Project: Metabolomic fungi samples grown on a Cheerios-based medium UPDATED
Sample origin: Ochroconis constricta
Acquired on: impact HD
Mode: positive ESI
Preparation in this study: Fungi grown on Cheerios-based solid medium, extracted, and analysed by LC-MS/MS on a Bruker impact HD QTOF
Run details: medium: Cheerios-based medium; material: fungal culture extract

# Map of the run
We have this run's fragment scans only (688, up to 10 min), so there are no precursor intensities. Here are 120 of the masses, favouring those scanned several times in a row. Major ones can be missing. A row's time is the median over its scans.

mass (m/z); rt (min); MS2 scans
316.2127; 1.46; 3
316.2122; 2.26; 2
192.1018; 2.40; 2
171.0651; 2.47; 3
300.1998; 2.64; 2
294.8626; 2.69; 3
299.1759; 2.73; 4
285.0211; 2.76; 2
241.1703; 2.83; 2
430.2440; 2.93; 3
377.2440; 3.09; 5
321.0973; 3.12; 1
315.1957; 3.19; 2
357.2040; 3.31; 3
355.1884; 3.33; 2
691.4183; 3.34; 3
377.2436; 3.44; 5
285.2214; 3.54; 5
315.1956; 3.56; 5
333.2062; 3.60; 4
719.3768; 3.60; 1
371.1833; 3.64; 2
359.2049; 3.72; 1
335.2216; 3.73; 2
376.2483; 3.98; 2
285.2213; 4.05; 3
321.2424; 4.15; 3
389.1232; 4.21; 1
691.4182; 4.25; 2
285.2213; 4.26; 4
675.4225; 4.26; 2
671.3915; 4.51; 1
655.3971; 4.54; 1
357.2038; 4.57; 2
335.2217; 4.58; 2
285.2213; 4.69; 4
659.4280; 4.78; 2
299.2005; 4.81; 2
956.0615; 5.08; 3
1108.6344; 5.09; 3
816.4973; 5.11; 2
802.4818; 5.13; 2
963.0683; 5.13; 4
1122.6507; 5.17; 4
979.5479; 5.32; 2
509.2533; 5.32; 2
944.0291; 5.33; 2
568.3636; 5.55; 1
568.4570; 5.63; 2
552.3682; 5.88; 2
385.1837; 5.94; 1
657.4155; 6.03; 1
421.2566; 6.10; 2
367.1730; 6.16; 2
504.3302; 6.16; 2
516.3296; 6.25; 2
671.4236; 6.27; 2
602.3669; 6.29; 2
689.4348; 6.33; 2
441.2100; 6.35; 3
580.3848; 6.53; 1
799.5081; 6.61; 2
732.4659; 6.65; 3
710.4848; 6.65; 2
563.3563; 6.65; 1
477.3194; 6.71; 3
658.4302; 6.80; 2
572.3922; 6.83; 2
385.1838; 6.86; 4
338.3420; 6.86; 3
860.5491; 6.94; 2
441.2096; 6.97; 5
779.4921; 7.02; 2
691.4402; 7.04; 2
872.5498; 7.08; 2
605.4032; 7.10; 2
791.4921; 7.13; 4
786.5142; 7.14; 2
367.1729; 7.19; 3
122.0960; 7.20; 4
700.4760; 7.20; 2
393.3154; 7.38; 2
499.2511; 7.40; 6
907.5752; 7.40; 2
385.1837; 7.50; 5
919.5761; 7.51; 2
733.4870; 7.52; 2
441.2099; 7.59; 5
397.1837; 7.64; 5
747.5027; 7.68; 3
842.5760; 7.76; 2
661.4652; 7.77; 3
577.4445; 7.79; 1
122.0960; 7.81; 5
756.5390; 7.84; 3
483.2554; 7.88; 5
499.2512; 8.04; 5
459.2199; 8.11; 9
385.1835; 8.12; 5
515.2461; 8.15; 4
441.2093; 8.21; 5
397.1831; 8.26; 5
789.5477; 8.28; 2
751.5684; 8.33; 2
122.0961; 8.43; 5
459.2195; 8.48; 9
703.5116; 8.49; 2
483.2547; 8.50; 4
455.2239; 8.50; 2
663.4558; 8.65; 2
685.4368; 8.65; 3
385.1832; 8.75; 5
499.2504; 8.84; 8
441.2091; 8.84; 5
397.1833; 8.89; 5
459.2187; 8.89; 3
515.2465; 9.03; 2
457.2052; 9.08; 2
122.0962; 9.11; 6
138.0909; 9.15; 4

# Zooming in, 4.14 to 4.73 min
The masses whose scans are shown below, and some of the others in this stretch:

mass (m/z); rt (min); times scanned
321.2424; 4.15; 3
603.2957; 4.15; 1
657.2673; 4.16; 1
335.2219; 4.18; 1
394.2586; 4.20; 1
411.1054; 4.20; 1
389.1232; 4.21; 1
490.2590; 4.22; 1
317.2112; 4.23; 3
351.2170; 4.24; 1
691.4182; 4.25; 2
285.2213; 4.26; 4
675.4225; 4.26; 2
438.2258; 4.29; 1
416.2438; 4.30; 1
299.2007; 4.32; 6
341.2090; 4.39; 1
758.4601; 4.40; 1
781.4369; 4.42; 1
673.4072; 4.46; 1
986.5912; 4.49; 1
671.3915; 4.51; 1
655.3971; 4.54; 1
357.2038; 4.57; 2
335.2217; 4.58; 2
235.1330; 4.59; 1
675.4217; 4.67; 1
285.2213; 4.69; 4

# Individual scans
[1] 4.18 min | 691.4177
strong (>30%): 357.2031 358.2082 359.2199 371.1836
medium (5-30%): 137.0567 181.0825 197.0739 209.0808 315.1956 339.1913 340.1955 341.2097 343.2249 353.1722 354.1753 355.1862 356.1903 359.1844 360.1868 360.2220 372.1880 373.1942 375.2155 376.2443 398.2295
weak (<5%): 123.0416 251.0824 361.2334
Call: Composition C40H60NaO8+; not identified further.
Peak assignments:
  137.0567: C6H10NaO2+
  181.0825: C8H14NaO3+
  209.0808: C11H13O4+
  315.1956: C20H27O3+
  339.1913: C20H28NaO3+
  341.2097: C22H29O3+
  353.1722: C20H26NaO4+
  355.1862: C20H28NaO4+
  357.2031: C20H30NaO4+
  359.1844: C21H27O5+
  361.2334: C20H34NaO4+
  373.1942: C29H25+
  375.2155: C22H31O5+
  398.2295: C21H34O7+•

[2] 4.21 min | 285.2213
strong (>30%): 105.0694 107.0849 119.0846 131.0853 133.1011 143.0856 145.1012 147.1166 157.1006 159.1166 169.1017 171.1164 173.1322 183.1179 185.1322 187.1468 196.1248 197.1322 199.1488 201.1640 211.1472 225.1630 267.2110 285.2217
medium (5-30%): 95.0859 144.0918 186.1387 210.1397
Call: Composition C20H29O+; not identified further.
Peak assignments:
  95.0859: C7H11+ (loss of C13H18O)
  105.0694: C8H9+ (loss of C12H20O)
  107.0849: C8H11+ (loss of C12H18O)
  119.0846: C9H11+ (loss of C11H18O)
  131.0853: C10H11+ (loss of C10H18O)
  133.1011: C10H13+ (loss of C10H16O)
  143.0856: C11H11+ (loss of C9H18O)
  145.1012: C11H13+ (loss of C9H16O)
  147.1166: C11H15+ (loss of C9H14O)
  157.1006: C12H13+ (loss of C8H16O)
  159.1166: C12H15+ (loss of C8H14O)
  169.1017: C13H13+ (loss of C7H16O)
  171.1164: C13H15+ (loss of C7H14O)
  173.1322: C13H17+ (loss of C7H12O)
  185.1322: C14H17+ (loss of C6H12O)
  196.1248: C15H16+•
  197.1322: C15H17+ (loss of C5H12O)
  199.1488: C15H19+ (loss of C5H10O)
  201.1640: C15H21+ (loss of C5H8O)
  210.1397: C16H18+•
  211.1472: C16H19+ (loss of C4H10O)
  225.1630: C17H21+ (loss of C3H8O)
  267.2110: C20H27+ (loss of H2O)
  285.2217: precursor

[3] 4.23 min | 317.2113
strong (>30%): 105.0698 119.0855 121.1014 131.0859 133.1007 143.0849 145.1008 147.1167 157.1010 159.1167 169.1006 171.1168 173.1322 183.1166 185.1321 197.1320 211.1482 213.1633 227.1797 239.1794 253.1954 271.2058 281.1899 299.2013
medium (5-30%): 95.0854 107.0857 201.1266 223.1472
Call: Composition C20H29O3+; not identified further.
Peak assignments:
  95.0854: C7H11+
  105.0698: C8H9+
  107.0857: C8H11+
  119.0855: C9H11+ (loss of C11H18O3)
  121.1014: C9H13+ (loss of C11H16O3)
  131.0859: C10H11+ (loss of C10H18O3)
  133.1007: C10H13+ (loss of C10H16O3)
  143.0849: C11H11+ (loss of C9H18O3)
  145.1008: C11H13+ (loss of C9H16O3)
  147.1167: C11H15+ (loss of C9H14O3)
  157.1010: C12H13+ (loss of C8H16O3)
  159.1167: C12H15+ (loss of C8H14O3)
  169.1006: C13H13+ (loss of C7H16O3)
  171.1168: C13H15+ (loss of C7H14O3)
  173.1322: C13H17+ (loss of C7H12O3)
  183.1166: C14H15+ (loss of C6H14O3)
  185.1321: C14H17+ (loss of C6H12O3)
  197.1320: C15H17+ (loss of C5H12O3)
  201.1266: C14H17O+ (loss of C6H12O2)
  211.1482: C16H19+ (loss of C4H10O3)
  213.1633: C16H21+ (loss of C4H8O3)
  223.1472: C17H19+
  227.1797: C17H23+ (loss of C3H6O3)
  239.1794: C18H23+ (loss of C2H6O3)
  253.1954: C19H25+ (loss of CH2O2 + H2O)
  271.2058: C19H27O+ (loss of CH2O2)
  281.1899: C20H25O+ (loss of 2 H2O)
  299.2013: C20H27O2+ (loss of H2O)

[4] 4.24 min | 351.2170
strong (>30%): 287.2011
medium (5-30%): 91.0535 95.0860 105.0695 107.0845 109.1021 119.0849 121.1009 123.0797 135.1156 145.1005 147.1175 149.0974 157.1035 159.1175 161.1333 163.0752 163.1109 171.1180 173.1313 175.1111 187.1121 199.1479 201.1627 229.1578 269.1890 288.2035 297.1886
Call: Composition C20H31O5+; not identified further.
Peak assignments:
  91.0535: C7H7+
  95.0860: C7H11+
  105.0695: C8H9+
  107.0845: C8H11+
  119.0849: C9H11+
  121.1009: C9H13+
  123.0797: C8H11O+
  145.1005: C11H13+
  147.1175: C11H15+
  159.1175: C12H15+ (loss of C8H16O5)
  163.0752: C10H11O2+ (loss of C10H20O3)
  163.1109: C11H15O+ (loss of C9H16O4)
  173.1313: C13H17+ (loss of C7H14O5)
  175.1111: C12H15O+ (loss of C8H16O4)
  187.1121: C13H15O+ (loss of C7H16O4)
  199.1479: C15H19+ (loss of C5H12O5)
  201.1627: C15H21+ (loss of C5H10O5)
  229.1578: C16H21O+ (loss of C4H10O4)
  269.1890: C19H25O+
  287.2011: C19H27O2+ (loss of CH2O2 + H2O)

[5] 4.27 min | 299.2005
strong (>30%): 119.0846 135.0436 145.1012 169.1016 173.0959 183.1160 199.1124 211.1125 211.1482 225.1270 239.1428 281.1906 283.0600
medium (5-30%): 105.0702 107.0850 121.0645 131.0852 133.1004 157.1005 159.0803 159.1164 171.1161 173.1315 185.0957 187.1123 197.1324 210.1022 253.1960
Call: Composition C20H27O2+; not identified further.
Peak assignments:
  105.0702: C8H9+ (loss of C12H18O2)
  107.0850: C8H11+ (loss of C12H16O2)
  119.0846: C9H11+ (loss of C11H16O2)
  121.0645: C8H9O+ (loss of C12H18O)
  131.0852: C10H11+ (loss of C10H16O2)
  133.1004: C10H13+ (loss of C10H14O2)
  135.0436: C8H7O2+ (loss of C12H20)
  145.1012: C11H13+ (loss of C9H14O2)
  157.1005: C12H13+ (loss of C8H14O2)
  159.0803: C11H11O+ (loss of C9H16O)
  159.1164: C12H15+ (loss of C8H12O2)
  169.1016: C13H13+ (loss of C7H14O2)
  171.1161: C13H15+ (loss of C7H12O2)
  173.0959: C12H13O+ (loss of C8H14O)
  173.1315: C13H17+ (loss of C7H10O2)
  183.1160: C14H15+ (loss of C6H12O2)
  185.0957: C13H13O+ (loss of C7H14O)
  187.1123: C13H15O+ (loss of C7H12O)
  197.1324: C15H17+ (loss of C5H10O2)
  199.1124: C14H15O+ (loss of C6H12O)
  211.1482: C16H19+ (loss of C4H8O2)
  225.1270: C16H17O+ (loss of C4H10O)
  239.1428: C17H19O+ (loss of C3H8O)
  281.1906: C20H25O+ (loss of H2O)

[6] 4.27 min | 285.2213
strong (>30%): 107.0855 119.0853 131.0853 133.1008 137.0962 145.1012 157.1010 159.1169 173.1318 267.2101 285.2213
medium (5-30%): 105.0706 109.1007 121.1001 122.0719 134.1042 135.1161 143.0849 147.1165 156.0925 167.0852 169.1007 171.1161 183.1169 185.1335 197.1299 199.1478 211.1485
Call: Composition C20H29O+; not identified further.
Peak assignments:
  105.0706: C8H9+ (loss of C12H20O)
  107.0855: C8H11+ (loss of C12H18O)
  109.1007: C8H13+ (loss of C12H16O)
  119.0853: C9H11+ (loss of C11H18O)
  121.1001: C9H13+ (loss of C11H16O)
  122.0719: C8H10O+•
  131.0853: C10H11+ (loss of C10H18O)
  133.1008: C10H13+ (loss of C10H16O)
  135.1161: C10H15+ (loss of C10H14O)
  137.0962: C9H13O+ (loss of C11H16)
  143.0849: C11H11+ (loss of C9H18O)
  145.1012: C11H13+ (loss of C9H16O)
  147.1165: C11H15+ (loss of C9H14O)
  156.0925: C12H12+•
  157.1010: C12H13+ (loss of C8H16O)
  159.1169: C12H15+ (loss of C8H14O)
  169.1007: C13H13+ (loss of C7H16O)
  171.1161: C13H15+ (loss of C7H14O)
  173.1318: C13H17+ (loss of C7H12O)
  183.1169: C14H15+ (loss of C6H14O)
  199.1478: C15H19+ (loss of C5H10O)
  211.1485: C16H19+ (loss of C4H10O)
  267.2101: C20H27+ (loss of H2O)
  285.2213: precursor

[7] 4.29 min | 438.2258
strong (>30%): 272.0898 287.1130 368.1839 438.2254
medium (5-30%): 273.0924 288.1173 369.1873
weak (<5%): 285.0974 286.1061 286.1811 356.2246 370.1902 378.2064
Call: Tentative composition C24H33NNaO5+. Another ion of the same compound would help confirm this.
Peak assignments:
  272.0898: C13H15NNaO4+ (loss of C11H18O)
  287.1130: C14H18NNaO4+•
  438.2254: precursor

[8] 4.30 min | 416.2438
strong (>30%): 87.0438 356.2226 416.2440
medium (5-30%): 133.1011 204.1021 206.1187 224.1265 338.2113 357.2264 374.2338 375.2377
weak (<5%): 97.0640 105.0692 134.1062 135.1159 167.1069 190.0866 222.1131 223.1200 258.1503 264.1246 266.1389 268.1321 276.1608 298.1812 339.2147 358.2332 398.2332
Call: Tentative composition C24H34NO5+.
Peak assignments:
  87.0438: C4H7O2+
  97.0640: C6H9O+
  105.0692: C8H9+
  133.1011: C10H13+
  135.1159: C10H15+
  167.1069: C10H15O2+
  190.0866: C11H12NO2+
  204.1021: C12H14NO2+
  222.1131: C12H16NO3+ (loss of C12H18O2)
  266.1389: C14H20NO4+ (loss of C10H14O)
  268.1321: C17H18NO2+ (loss of C7H16O3)
  338.2113: C22H28NO2+ (loss of C2H6O3)
  356.2226: C22H30NO3+ (loss of C2H4O2)
  398.2332: C24H32NO4+ (loss of H2O)
  416.2440: precursor

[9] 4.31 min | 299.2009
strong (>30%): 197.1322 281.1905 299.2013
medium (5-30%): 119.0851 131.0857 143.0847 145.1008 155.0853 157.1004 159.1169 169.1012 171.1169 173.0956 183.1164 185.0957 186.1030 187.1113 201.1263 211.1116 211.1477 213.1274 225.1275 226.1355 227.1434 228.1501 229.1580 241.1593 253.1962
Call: Composition C20H27O2+; not identified further.
Peak assignments:
  119.0851: C9H11+ (loss of C11H16O2)
  131.0857: C10H11+ (loss of C10H16O2)
  143.0847: C11H11+ (loss of C9H16O2)
  145.1008: C11H13+ (loss of C9H14O2)
  155.0853: C12H11+ (loss of C8H16O2)
  157.1004: C12H13+ (loss of C8H14O2)
  159.1169: C12H15+ (loss of C8H12O2)
  169.1012: C13H13+ (loss of C7H14O2)
  171.1169: C13H15+ (loss of C7H12O2)
  173.0956: C12H13O+ (loss of C8H14O)
  183.1164: C14H15+ (loss of C6H12O2)
  185.0957: C13H13O+ (loss of C7H14O)
  186.1030: C13H14O+•
  187.1113: C13H15O+ (loss of C7H12O)
  197.1322: C15H17+ (loss of C5H10O2)
  201.1263: C14H17O+ (loss of C6H10O)
  211.1116: C15H15O+ (loss of C5H12O)
  211.1477: C16H19+ (loss of C4H8O2)
  213.1274: C15H17O+ (loss of C5H10O)
  225.1275: C16H17O+ (loss of C4H10O)
  226.1355: C16H18O+•
  227.1434: C16H19O+ (loss of C4H8O)
  228.1501: C16H20O+•
  229.1580: C16H21O+ (loss of C4H6O)
  241.1593: C17H21O+ (loss of C3H6O)
  281.1905: C20H25O+ (loss of H2O)
  299.2013: precursor

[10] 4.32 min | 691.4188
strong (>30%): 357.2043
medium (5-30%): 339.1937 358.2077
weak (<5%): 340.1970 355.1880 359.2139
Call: Composition C40H60NaO8+; not identified further.

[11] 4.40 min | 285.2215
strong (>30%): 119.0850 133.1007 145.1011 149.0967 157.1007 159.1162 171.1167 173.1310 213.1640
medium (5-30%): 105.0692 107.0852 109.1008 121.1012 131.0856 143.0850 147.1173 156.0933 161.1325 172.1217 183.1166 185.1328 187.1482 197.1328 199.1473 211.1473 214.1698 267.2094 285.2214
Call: Composition C20H29O+; not identified further.
Peak assignments:
  105.0692: C8H9+ (loss of C12H20O)
  107.0852: C8H11+ (loss of C12H18O)
  109.1008: C8H13+ (loss of C12H16O)
  119.0850: C9H11+ (loss of C11H18O)
  121.1012: C9H13+ (loss of C11H16O)
  131.0856: C10H11+ (loss of C10H18O)
  133.1007: C10H13+ (loss of C10H16O)
  143.0850: C11H11+ (loss of C9H18O)
  145.1011: C11H13+ (loss of C9H16O)
  147.1173: C11H15+ (loss of C9H14O)
  149.0967: C10H13O+ (loss of C10H16)
  156.0933: C12H12+•
  157.1007: C12H13+ (loss of C8H16O)
  159.1162: C12H15+ (loss of C8H14O)
  161.1325: C12H17+ (loss of C8H12O)
  171.1167: C13H15+ (loss of C7H14O)
  183.1166: C14H15+ (loss of C6H14O)
  185.1328: C14H17+ (loss of C6H12O)
  187.1482: C14H19+ (loss of C6H10O)
  197.1328: C15H17+ (loss of C5H12O)
  199.1473: C15H19+ (loss of C5H10O)
  211.1473: C16H19+ (loss of C4H10O)
  213.1640: C16H21+ (loss of C4H8O)
  267.2094: C20H27+ (loss of H2O)
  285.2214: precursor

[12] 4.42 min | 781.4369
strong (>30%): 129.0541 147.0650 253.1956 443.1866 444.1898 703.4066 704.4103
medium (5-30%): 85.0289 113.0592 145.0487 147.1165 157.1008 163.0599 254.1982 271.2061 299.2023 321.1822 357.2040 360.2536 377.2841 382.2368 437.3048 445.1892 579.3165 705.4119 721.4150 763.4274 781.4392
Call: C41H65O14+; most likely C41H64O14 as [M+H]+. No structure assigned.
Peak assignments:
  85.0289: C4H5O2+
  113.0592: C6H9O2+
  129.0541: C6H9O3+
  145.0487: C6H9O4+
  147.0650: C6H11O4+
  147.1165: C11H15+
  157.1008: C12H13+
  163.0599: C6H11O5+
  253.1956: C19H25+
  271.2061: C19H27O+
  357.2040: C22H29O4+
  377.2841: C27H37O+
  437.3048: C29H41O3+
  445.1892: C17H33O13+
  579.3165: C31H47O10+
  703.4066: C39H59O11+ (loss of C2H6O3)
  721.4150: C39H61O12+ (loss of C2H4O2)
  763.4274: C41H63O13+ (loss of H2O)
  781.4392: precursor

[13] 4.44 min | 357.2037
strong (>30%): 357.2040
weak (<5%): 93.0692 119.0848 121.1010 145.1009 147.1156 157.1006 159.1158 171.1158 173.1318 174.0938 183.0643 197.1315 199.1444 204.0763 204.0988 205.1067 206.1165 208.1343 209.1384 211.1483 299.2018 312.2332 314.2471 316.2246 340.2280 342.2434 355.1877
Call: Tentative composition C20H30NaO4+.

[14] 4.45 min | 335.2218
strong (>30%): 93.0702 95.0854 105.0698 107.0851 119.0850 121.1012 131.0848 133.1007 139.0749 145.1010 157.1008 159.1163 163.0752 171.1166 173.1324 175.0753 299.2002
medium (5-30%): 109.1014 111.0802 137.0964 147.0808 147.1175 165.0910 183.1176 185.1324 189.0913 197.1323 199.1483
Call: C20H31O4+; most likely C20H30O4 as [M+H]+. No structure assigned.
Peak assignments:
  93.0702: C7H9+
  95.0854: C7H11+
  105.0698: C8H9+
  107.0851: C8H11+
  109.1014: C8H13+
  111.0802: C7H11O+
  119.0850: C9H11+
  121.1012: C9H13+
  131.0848: C10H11+
  133.1007: C10H13+
  137.0964: C9H13O+ (loss of C11H18O3)
  139.0749: C8H11O2+ (loss of C12H20O2)
  145.1010: C11H13+ (loss of C9H18O4)
  147.0808: C10H11O+ (loss of C10H20O3)
  147.1175: C11H15+ (loss of C9H16O4)
  157.1008: C12H13+ (loss of C8H18O4)
  159.1163: C12H15+ (loss of C8H16O4)
  163.0752: C10H11O2+ (loss of C10H20O2)
  165.0910: C10H13O2+ (loss of C10H18O2)
  171.1166: C13H15+ (loss of C7H16O4)
  173.1324: C13H17+ (loss of C7H14O4)
  175.0753: C11H11O2+ (loss of C9H20O2)
  185.1324: C14H17+ (loss of C6H14O4)
  189.0913: C12H13O2+ (loss of C8H18O2)
  199.1483: C15H19+ (loss of C5H12O4)
  299.2002: C20H27O2+ (loss of 2 H2O)

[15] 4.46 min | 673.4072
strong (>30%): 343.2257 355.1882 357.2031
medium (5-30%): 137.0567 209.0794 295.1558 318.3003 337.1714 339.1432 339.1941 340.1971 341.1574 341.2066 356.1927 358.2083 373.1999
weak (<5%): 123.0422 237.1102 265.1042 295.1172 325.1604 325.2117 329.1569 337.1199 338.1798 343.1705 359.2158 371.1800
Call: C40H58NaO7+; most likely C40H58O7 as [M+Na]+. No structure assigned.
Peak assignments:
  137.0567: C6H10NaO2+
  295.1172: C15H19O6+
  339.1432: C17H23O7+
  339.1941: C22H27O3+
  341.1574: C15H26NaO7+
  343.2257: C22H31O3+
  355.1882: C20H28NaO4+
  357.2031: C20H30NaO4+
  373.1999: C22H29O5+

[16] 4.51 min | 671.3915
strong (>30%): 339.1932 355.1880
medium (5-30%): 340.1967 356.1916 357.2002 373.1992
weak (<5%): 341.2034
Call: C40H56NaO7+; most likely C40H56O7 as [M+Na]+. No structure assigned.
Peak assignments:
  339.1932: C20H28NaO3+
  355.1880: C20H28NaO4+

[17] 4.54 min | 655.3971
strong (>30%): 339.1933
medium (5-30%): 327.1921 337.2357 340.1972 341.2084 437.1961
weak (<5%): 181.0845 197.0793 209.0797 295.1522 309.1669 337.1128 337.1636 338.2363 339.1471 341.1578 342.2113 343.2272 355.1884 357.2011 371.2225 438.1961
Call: Tentative composition C40H56NaO6+.
Peak assignments:
  209.0797: C11H13O4+
  327.1921: C19H28NaO3+
  339.1933: C20H28NaO3+
  341.2084: C20H30NaO3+
  437.1961: C26H29O6+

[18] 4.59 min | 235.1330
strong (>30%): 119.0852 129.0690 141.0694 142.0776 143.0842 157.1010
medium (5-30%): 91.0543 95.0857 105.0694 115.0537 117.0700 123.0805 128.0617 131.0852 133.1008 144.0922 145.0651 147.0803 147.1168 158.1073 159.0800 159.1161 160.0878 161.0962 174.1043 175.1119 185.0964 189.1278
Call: Composition C14H19O3+; not identified further. Likely class: Pyrans.
Peak assignments:
  91.0543: C7H7+ (loss of C7H12O3)
  95.0857: C7H11+ (loss of C7H8O3)
  105.0694: C8H9+ (loss of C6H10O3)
  115.0537: C9H7+ (loss of C5H12O3)
  117.0700: C9H9+ (loss of C5H10O3)
  119.0852: C9H11+ (loss of C5H8O3)
  123.0805: C8H11O+ (loss of C6H8O2)
  128.0617: C10H8+•
  129.0690: C10H9+ (loss of C4H10O3)
  131.0852: C10H11+ (loss of C4H8O3)
  133.1008: C10H13+ (loss of C4H6O3)
  141.0694: C11H9+
  142.0776: C11H10+•
  144.0922: C11H12+•
  145.0651: C10H9O+ (loss of C4H10O2)
  147.0803: C10H11O+ (loss of C4H8O2)
  147.1168: C11H15+ (loss of C3H4O3)
  157.1010: C12H13+ (loss of C2H6O3)
  159.0800: C11H11O+ (loss of C3H8O2)
  159.1161: C12H15+ (loss of C2H4O3)
  160.0878: C11H12O+•
  161.0962: C11H13O+ (loss of C3H6O2)
  174.1043: C12H14O+•
  175.1119: C12H15O+ (loss of C2H4O2)
  185.0964: C13H13O+
  189.1278: C13H17O+ (loss of CH2O2)

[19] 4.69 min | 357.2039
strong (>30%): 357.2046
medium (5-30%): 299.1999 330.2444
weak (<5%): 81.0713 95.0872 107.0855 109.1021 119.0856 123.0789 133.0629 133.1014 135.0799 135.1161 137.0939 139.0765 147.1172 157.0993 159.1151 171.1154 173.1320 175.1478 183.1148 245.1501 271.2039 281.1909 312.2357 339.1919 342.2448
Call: This mass peaks at the same time as that of scan 14, and the two masses fit one molecule, C20H30O4, as [M+H]+ there and [M+Na]+ here. That would make the ion C20H30NaO4+.
Peak assignments:
  107.0855: C8H11+
  119.0856: C9H11+
  133.0629: C7H10NaO+
  133.1014: C10H13+
  135.0799: C9H11O+
  135.1161: C10H15+
  137.0939: C7H14NaO+
  147.1172: C11H15+
  173.1320: C13H17+ (loss of C7H13NaO4)
  175.1478: C13H19+ (loss of C7H11NaO4)
  245.1501: C14H22NaO2+ (loss of C6H8O2)
  271.2039: C17H28NaO+ (loss of C3H2O3)
  299.1999: C20H27O2+
  339.1919: C20H28NaO3+ (loss of H2O)
  357.2046: precursor

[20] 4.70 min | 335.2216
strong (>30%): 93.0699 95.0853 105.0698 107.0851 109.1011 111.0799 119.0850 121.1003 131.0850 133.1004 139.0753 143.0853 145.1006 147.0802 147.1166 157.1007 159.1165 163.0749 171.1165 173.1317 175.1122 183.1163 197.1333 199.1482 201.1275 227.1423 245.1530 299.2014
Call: C20H31O4+; most likely C20H30O4 as [M+H]+. No structure assigned.
Peak assignments:
  93.0699: C7H9+
  95.0853: C7H11+
  105.0698: C8H9+
  107.0851: C8H11+
  109.1011: C8H13+
  111.0799: C7H11O+
  119.0850: C9H11+
  121.1003: C9H13+
  131.0850: C10H11+
  133.1004: C10H13+
  139.0753: C8H11O2+ (loss of C12H20O2)
  143.0853: C11H11+ (loss of C9H20O4)
  145.1006: C11H13+ (loss of C9H18O4)
  147.0802: C10H11O+ (loss of C10H20O3)
  147.1166: C11H15+ (loss of C9H16O4)
  157.1007: C12H13+ (loss of C8H18O4)
  159.1165: C12H15+ (loss of C8H16O4)
  163.0749: C10H11O2+ (loss of C10H20O2)
  171.1165: C13H15+ (loss of C7H16O4)
  173.1317: C13H17+ (loss of C7H14O4)
  175.1122: C12H15O+ (loss of C8H16O3)
  183.1163: C14H15+
  199.1482: C15H19+ (loss of C5H12O4)
  201.1275: C14H17O+ (loss of C6H14O3)
  245.1530: C16H21O2+ (loss of C4H10O2)

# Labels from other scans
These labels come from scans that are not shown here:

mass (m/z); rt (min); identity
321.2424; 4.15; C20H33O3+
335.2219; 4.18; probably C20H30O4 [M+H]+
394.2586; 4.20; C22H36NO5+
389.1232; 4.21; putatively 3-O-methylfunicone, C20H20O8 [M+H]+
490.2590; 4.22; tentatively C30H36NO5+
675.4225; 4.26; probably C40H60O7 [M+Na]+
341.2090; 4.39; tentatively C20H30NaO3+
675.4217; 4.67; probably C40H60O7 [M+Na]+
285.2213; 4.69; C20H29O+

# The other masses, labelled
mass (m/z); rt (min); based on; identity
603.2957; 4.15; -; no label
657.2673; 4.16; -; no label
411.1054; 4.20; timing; probably [M+Na]+ of the molecule that gives 389.1232 (putatively 3-O-methylfunicone)
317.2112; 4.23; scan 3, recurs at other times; C20H29O3+ (perhaps background, or a peak's tail)
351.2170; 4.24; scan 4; C20H31O5+
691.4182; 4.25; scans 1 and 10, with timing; probably [2M+Na]+ of the molecule that gives 335.2219 (C20H30O4)
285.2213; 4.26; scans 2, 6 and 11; C20H29O+
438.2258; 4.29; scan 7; tentatively C24H33NNaO5+
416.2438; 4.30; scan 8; tentatively C24H34NO5+
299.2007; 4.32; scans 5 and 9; C20H27O2+
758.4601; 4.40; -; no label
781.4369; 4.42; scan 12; probably C41H64O14 [M+H]+
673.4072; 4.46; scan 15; probably C40H58O7 [M+Na]+
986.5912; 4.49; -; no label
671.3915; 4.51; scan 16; probably C40H56O7 [M+Na]+
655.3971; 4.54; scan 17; tentatively C40H56NaO6+
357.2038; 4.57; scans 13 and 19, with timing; probably [M+Na]+ of the molecule that gives 335.2217 (C20H30O4)
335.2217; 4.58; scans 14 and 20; probably C20H30O4 [M+H]+
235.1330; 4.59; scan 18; C14H19O3+

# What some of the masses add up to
- At 4.18 min, 2 masses probably come from one molecule, C20H30O4: 335.2219 [M+H]+ and 691.4182 [2M+Na]+.
- At 4.21 min, 2 masses probably come from one molecule, putatively 3-O-methylfunicone (C20H20O8): 389.1232 [M+H]+ and 411.1054 [M+Na]+.
- At 4.58 min, 2 masses probably come from one molecule, C20H30O4: 335.2217 [M+H]+ and 357.2038 [M+Na]+.